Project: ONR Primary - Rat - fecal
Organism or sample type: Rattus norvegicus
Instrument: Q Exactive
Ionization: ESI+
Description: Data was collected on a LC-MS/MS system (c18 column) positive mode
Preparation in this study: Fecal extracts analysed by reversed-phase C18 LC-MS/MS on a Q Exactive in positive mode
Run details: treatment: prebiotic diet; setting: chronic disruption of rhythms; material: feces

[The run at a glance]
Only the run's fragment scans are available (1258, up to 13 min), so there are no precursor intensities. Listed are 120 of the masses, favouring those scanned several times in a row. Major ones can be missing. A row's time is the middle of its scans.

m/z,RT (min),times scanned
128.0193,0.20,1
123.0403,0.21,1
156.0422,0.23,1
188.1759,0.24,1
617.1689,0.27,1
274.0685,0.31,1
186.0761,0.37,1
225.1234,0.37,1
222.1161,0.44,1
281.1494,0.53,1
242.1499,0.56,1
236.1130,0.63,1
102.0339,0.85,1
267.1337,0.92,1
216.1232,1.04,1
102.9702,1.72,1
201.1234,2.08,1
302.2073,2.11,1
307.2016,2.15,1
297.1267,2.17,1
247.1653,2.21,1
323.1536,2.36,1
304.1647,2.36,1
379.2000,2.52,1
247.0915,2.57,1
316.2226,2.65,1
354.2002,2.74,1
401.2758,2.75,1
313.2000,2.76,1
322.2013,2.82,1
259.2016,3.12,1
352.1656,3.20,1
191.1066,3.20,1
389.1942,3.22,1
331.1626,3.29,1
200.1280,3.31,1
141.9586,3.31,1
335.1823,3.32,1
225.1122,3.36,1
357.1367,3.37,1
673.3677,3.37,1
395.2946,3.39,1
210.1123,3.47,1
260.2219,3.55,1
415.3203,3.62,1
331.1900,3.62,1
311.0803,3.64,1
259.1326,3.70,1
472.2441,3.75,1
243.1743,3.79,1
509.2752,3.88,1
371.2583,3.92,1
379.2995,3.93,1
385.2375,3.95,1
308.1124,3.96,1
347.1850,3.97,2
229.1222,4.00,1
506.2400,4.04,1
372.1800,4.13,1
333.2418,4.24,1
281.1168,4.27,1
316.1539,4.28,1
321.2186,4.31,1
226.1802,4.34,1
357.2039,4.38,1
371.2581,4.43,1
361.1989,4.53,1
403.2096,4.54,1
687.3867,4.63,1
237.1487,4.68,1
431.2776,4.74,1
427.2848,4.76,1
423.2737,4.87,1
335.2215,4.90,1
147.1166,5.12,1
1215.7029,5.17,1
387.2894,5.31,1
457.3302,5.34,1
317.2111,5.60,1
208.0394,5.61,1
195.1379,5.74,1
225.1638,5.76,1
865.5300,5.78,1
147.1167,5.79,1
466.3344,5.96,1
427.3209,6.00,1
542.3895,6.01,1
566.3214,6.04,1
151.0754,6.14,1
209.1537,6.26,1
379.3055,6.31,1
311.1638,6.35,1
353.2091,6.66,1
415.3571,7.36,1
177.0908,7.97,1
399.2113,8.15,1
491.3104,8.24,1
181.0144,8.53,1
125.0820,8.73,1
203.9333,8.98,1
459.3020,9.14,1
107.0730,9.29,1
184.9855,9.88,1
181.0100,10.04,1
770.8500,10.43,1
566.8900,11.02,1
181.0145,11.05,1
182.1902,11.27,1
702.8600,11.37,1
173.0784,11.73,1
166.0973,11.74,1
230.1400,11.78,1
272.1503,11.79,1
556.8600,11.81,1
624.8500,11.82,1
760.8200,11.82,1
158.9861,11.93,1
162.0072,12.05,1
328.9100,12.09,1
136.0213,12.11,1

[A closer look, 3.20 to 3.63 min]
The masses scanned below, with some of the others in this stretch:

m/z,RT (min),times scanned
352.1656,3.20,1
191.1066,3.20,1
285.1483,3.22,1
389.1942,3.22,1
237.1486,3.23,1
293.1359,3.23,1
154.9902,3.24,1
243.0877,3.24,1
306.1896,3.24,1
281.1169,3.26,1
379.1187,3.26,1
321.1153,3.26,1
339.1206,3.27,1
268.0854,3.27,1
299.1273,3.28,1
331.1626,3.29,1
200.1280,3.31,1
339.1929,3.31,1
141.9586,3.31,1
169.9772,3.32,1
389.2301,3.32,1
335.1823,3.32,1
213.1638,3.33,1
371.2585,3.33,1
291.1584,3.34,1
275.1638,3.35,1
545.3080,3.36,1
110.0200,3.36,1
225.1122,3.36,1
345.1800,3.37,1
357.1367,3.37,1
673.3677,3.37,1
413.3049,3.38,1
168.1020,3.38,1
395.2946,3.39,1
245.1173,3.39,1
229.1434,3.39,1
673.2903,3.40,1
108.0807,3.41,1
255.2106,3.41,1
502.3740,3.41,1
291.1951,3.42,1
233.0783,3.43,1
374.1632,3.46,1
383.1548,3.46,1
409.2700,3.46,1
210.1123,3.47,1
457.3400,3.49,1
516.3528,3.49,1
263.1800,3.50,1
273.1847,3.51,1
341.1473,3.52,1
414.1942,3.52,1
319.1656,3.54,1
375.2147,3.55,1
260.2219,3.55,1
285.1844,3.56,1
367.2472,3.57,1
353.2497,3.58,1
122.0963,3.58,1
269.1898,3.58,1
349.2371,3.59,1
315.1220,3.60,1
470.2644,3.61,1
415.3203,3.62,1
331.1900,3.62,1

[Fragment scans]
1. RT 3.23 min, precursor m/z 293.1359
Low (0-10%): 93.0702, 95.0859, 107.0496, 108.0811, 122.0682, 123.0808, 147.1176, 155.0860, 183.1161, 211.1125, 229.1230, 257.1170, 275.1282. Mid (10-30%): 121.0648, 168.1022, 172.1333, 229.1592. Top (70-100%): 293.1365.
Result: Small ions: 172.1333 C9H18NO2+, 123.0808 C8H11O+, 121.0648 C8H9O+, 108.0811 C7H10N+, 95.0859 C7H11+.

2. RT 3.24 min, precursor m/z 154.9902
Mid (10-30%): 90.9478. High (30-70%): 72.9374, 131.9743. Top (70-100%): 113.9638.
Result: Reads as inorganic or metal-containing ion.

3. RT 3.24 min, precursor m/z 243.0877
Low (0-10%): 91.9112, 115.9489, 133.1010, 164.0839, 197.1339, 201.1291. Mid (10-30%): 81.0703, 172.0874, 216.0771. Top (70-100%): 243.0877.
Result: Peaks explained: 216.0771 C11H10N3O2+, 172.0874 C10H10N3+. Tentatively lumichrome, Cc1cc2nc3[nH]c(=O)[nH]c(=O)c3nc2cc1C (C12H10N4O2, [M+H]+).

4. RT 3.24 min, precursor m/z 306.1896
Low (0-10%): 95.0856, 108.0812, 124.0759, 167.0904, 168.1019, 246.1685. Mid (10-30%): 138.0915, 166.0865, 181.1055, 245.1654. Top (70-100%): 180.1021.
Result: Ion formula probably C17H25N2O3+. The selected precursor is its M+1 isotope peak.

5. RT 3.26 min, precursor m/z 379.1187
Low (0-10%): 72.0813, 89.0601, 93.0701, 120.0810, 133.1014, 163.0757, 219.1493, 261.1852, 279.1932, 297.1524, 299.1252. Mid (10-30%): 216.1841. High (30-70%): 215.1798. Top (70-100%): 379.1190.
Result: Small ions: 133.1014 C10H13+, 120.0810 C8H10N+, 72.0813 C4H10N+. Commonly read as 120.0810 (phenylalanine immonium), though other structures fit.

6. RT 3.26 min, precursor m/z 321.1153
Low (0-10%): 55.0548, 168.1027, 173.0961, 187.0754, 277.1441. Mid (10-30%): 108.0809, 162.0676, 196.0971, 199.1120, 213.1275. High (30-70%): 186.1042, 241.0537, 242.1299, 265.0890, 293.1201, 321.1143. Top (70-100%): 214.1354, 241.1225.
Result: Tentative formulas, best first: C17H21O4S+ 0.50. Under C17H21O4S+: assigned product ions: 293.1201 C16H21O3S+, 265.0890 C14H17O3S+, 241.1225 C16H17O2+, 241.0537 C11H13O4S+, 213.1275 C15H17O+, 199.1120 C14H15O+. Precursor loses CO to 293.1201.

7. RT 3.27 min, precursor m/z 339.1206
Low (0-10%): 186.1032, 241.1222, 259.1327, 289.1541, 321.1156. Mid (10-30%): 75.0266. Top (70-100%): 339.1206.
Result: Ion formula C18H20NaO5+; adduct and structure open. Another ion of the same compound would help confirm this.

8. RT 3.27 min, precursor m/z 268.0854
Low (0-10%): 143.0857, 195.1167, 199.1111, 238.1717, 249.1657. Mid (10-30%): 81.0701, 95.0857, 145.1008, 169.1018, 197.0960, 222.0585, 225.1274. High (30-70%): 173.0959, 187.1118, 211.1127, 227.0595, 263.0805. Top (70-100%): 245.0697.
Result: Probably not a sample metabolite as such: calcium adduct ion, CaC11H18NO4+.

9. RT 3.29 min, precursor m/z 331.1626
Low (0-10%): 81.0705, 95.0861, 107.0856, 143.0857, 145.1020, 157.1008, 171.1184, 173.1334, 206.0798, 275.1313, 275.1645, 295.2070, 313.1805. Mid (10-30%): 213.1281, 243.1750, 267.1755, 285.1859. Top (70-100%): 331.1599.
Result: Small ions: 145.1020 C11H13+, 143.0857 C11H11+, 107.0856 C8H11+, 95.0861 C7H11+, 81.0705 C6H9+.

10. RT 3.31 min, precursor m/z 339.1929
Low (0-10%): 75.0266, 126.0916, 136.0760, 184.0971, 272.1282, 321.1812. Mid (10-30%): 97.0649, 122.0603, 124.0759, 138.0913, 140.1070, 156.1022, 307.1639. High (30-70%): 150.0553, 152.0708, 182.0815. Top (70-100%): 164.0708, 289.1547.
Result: Ion formula C20H28NaO3+; adduct and structure open. Another ion of the same compound would help confirm this. Some main peaks are unassigned, so the spectrum may be mixed.

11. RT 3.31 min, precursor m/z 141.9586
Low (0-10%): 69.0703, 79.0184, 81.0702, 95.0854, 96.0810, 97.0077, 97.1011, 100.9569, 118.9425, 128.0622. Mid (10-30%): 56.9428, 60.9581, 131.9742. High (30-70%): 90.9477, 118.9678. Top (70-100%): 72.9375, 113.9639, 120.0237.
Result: Reads as inorganic or metal-containing ion.

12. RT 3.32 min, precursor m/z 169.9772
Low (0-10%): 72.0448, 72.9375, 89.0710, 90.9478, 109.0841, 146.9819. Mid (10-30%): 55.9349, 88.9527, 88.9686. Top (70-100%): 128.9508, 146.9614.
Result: Reads as inorganic or metal-containing ion.

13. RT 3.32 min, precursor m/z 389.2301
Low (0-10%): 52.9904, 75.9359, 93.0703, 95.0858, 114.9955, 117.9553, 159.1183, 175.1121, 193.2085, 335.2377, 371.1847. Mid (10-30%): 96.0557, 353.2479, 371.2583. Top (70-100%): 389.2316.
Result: Ion formula C21H34NaO5+; adduct and structure open. This scan alone may not settle the call.

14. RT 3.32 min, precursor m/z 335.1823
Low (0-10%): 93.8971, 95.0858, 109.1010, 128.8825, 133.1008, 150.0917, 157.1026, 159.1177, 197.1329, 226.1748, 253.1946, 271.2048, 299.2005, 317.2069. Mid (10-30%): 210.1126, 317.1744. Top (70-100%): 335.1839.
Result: Ion formula probably C17H28NaO5+. This scan alone may not settle the call.

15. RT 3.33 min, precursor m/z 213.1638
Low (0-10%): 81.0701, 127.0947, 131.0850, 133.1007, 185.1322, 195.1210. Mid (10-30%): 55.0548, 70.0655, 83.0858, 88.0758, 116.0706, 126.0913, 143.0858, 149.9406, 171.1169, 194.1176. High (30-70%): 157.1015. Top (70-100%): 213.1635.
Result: Precursor loses C2H4 to 185.1322, C3H6 to 171.1169, C4H8 to 157.1015. Small ions: 171.1169 C13H15+, 157.1015 C12H13+, 143.0858 C11H11+, 83.0858 C6H11+, 55.0548 C4H7+.

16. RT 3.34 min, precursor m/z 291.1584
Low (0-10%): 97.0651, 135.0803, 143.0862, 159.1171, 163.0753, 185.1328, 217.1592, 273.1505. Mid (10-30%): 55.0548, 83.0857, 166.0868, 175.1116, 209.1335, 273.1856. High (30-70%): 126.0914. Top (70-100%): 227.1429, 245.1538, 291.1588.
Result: Fragments: 245.1538 C16H21O2+, 227.1429 C16H19O+. Ion formula probably C17H23O4+.

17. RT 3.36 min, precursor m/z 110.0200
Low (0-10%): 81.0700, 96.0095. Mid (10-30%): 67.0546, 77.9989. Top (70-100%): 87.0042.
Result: Reads as inorganic or metal-containing ion. This scan alone may not settle the call.

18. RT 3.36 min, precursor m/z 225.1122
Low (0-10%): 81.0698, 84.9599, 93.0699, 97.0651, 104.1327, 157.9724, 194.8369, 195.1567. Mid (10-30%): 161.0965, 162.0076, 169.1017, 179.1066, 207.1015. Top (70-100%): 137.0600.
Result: Assigned ions: 207.1015 C12H15O3+, 161.0965 C11H13O+, 137.0600 C8H9O2+. Likely formula C12H16O4 ([M+H]+, ion C12H17O4+).

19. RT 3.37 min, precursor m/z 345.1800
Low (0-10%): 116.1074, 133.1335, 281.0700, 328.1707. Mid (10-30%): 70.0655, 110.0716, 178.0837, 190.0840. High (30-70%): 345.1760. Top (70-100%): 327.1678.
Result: Small ions: 110.0716 C5H8N3+, 70.0655 C4H8N+. Commonly read as 70.0655 (proline immonium), though other structures fit.

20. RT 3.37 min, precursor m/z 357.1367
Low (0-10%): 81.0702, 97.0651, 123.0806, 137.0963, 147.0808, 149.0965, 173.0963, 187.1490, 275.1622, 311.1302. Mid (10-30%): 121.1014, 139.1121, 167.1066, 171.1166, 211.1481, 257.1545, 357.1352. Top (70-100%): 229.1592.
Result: Assigned product ions: 229.1592 C16H21O+, 211.1481 C16H19+, 121.1014 C9H13+. Likely formula C17H24O6S ([M+H]+, ion C17H25O6S+).

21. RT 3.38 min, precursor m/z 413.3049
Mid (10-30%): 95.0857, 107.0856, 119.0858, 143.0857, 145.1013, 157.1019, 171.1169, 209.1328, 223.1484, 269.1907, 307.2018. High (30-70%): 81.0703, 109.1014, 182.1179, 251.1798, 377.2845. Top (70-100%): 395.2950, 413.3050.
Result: Assigned ions: 395.2950 C27H39O2+, 377.2845 C27H37O+, 251.1798 C19H23+, 157.1019 C12H13+, 109.1014 C8H13+, 81.0703 C6H9+. Ion formula C27H41O3+; adduct and structure open. Likely class: Steroids and steroid derivatives.

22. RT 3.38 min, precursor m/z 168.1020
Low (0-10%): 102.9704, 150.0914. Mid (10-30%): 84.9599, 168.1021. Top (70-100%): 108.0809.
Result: Assigned product ions: 150.0914 C9H12NO+, 108.0809 C7H10N+. Likely formula C9H13NO2 ([M+H]+, ion C9H14NO2+).

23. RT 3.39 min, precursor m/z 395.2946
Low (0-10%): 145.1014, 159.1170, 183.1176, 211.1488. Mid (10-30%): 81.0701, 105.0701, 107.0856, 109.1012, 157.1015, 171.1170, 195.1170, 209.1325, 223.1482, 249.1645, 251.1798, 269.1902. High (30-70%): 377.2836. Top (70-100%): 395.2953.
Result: Assigned product ions: 377.2836 C27H37O+, 251.1798 C19H23+, 109.1012 C8H13+. Ion formula C27H39O2+; adduct and structure open. Likely class: Steroids and steroid derivatives.

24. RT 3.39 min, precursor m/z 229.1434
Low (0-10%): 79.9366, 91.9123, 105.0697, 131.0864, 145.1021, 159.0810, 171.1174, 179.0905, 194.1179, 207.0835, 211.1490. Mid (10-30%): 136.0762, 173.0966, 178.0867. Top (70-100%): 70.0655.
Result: Small ions: 70.0655 C4H8N+. Commonly read as 70.0655 (proline immonium), though other structures fit.

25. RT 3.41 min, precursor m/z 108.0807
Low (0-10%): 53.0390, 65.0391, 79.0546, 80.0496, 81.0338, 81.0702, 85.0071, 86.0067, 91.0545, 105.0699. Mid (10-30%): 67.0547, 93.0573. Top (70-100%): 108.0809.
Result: Assigned product ions: 79.0546 C6H7+, 67.0547 C5H7+. Ion formula C7H10N+; adduct and structure open.

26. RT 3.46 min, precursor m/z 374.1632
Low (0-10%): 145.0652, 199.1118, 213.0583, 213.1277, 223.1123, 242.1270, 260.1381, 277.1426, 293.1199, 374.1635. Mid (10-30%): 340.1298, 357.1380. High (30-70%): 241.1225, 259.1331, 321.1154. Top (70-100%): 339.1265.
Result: Fragments: 357.1380 C17H25O6S+, 339.1265 C17H23O5S+, 321.1154 C17H21O4S+, 259.1331 C16H19O3+, 241.1225 C16H17O2+, 213.1277 C15H17O+. Likely formula C17H24O6S ([M+NH4]+, ion C17H28NO6S+).

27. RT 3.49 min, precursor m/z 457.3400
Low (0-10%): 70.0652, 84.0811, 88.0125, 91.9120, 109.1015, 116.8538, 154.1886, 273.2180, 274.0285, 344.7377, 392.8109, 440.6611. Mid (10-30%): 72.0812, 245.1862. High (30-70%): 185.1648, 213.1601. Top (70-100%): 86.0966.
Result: Fragment formulas: 245.1862 C12H25N2O3+, 213.1601 C11H21N2O2+, 185.1648 C10H21N2O+, 86.0966 C5H12N+. Likely formula C23H44N4O5 ([M+H]+, ion C23H45N4O5+).

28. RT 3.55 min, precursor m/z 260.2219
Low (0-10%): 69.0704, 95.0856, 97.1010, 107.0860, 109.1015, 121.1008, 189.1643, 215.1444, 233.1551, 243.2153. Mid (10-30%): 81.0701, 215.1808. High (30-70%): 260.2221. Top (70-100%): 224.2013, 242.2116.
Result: Fragment formulas: 242.2116 C14H28NO2+, 224.2013 C14H26NO+, 109.1015 C8H13+, 97.1010 C7H13+, 95.0856 C7H11+, 81.0701 C6H9+. Likely formula C14H29NO3 ([M+H]+, ion C14H30NO3+). Likely class: Fatty Acyls.

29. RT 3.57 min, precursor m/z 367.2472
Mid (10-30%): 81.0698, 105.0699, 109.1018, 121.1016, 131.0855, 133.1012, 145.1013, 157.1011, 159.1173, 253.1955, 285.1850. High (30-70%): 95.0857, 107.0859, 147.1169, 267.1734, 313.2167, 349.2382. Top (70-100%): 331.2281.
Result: Peaks explained: 331.2281 C21H31O3+, 313.2167 C21H29O2+, 147.1169 C11H15+, 95.0857 C7H11+. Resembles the [M+H-H2O]+ spectrum of aphidicolin (CC1(CO)C(O)CCC2(C)C1CCC1CC3CC12CCC3(O)CO, m/z 321.2424); the precursor differs by +CH2O2. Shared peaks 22, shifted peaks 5. That gives C21H35O5+. The formula is firmer than the structure.

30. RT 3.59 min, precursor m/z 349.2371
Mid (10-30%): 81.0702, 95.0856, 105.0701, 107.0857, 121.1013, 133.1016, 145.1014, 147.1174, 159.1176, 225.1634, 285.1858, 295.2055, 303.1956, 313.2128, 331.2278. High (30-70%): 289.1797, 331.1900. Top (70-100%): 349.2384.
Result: Assigned ions: 331.2278 C21H31O3+, 289.1797 C18H25O3+, 95.0856 C7H11+. Ion formula C21H33O4+; adduct and structure open. Likely class: Steroids and steroid derivatives.

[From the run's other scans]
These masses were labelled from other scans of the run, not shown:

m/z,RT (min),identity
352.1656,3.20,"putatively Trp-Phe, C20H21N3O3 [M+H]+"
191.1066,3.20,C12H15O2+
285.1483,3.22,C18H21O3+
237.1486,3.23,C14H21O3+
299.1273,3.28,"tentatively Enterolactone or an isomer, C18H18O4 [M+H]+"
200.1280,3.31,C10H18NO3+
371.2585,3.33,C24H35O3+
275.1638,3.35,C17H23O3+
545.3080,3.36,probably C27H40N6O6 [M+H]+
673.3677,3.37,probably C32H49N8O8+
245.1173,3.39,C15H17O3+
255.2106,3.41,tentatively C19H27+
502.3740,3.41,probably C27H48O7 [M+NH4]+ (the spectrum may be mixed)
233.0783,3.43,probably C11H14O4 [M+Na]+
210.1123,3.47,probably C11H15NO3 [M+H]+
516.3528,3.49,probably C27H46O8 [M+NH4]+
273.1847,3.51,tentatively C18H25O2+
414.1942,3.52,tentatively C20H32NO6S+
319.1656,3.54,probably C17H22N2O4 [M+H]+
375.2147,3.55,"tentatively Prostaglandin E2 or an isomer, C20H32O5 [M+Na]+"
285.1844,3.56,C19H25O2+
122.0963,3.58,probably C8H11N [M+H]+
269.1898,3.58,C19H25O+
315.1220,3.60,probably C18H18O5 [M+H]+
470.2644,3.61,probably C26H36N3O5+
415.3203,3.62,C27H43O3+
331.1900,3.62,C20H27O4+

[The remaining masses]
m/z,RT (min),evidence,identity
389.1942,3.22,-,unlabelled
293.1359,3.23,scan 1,unlabelled
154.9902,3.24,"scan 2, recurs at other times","probably an inorganic or metal-containing ion (perhaps background, or a peak's tail)"
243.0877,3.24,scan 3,"tentatively lumichrome, C12H10N4O2 [M+H]+"
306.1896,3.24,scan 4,perhaps an isotope peak of C17H25N2O3+
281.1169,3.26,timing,probably [M+H-H2O]+ of the molecule that gives 299.1273 (tentatively Enterolactone or an isomer)
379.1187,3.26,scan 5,unlabelled
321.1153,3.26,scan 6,unlabelled
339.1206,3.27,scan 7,probably C18H20NaO5+
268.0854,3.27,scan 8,probably a calcium adduct ion
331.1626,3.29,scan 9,unlabelled
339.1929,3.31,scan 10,probably C20H28NaO3+ (the spectrum may be mixed)
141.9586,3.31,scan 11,probably an inorganic or metal-containing ion
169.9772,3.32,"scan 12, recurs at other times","probably an inorganic or metal-containing ion (perhaps background, or a peak's tail)"
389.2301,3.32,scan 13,probably C21H34NaO5+
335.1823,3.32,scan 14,tentatively C17H28NaO5+
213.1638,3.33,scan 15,unlabelled
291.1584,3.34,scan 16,tentatively C17H23O4+
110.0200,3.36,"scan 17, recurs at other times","probably an inorganic or metal-containing ion (perhaps background, or a peak's tail)"
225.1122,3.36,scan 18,probably C12H16O4 [M+H]+
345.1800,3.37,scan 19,unlabelled
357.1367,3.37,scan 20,probably C17H24O6S [M+H]+
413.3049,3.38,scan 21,C27H41O3+
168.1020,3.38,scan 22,probably C9H13NO2 [M+H]+
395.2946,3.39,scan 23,C27H39O2+
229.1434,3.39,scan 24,unlabelled
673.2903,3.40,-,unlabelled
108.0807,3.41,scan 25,C7H10N+
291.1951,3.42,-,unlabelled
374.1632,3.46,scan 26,probably C17H24O6S [M+NH4]+
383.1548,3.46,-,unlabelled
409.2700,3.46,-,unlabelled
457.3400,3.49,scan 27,probably C23H44N4O5 [M+H]+
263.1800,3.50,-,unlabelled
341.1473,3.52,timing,probably [M+Na]+ of the molecule that gives 319.1656 (C17H22N2O4)
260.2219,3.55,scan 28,probably C14H29NO3 [M+H]+
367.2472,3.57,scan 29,C21H35O5+
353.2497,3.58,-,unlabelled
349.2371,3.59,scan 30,C21H33O4+

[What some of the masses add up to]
- At 3.28 min, 2 masses probably come from one molecule, tentatively Enterolactone or an isomer (C18H18O4): 299.1273 [M+H]+ and 281.1169 [M+H-H2O]+.
- At 3.54 min, 2 masses probably come from one molecule, C17H22N2O4: 319.1656 [M+H]+ and 341.1473 [M+Na]+.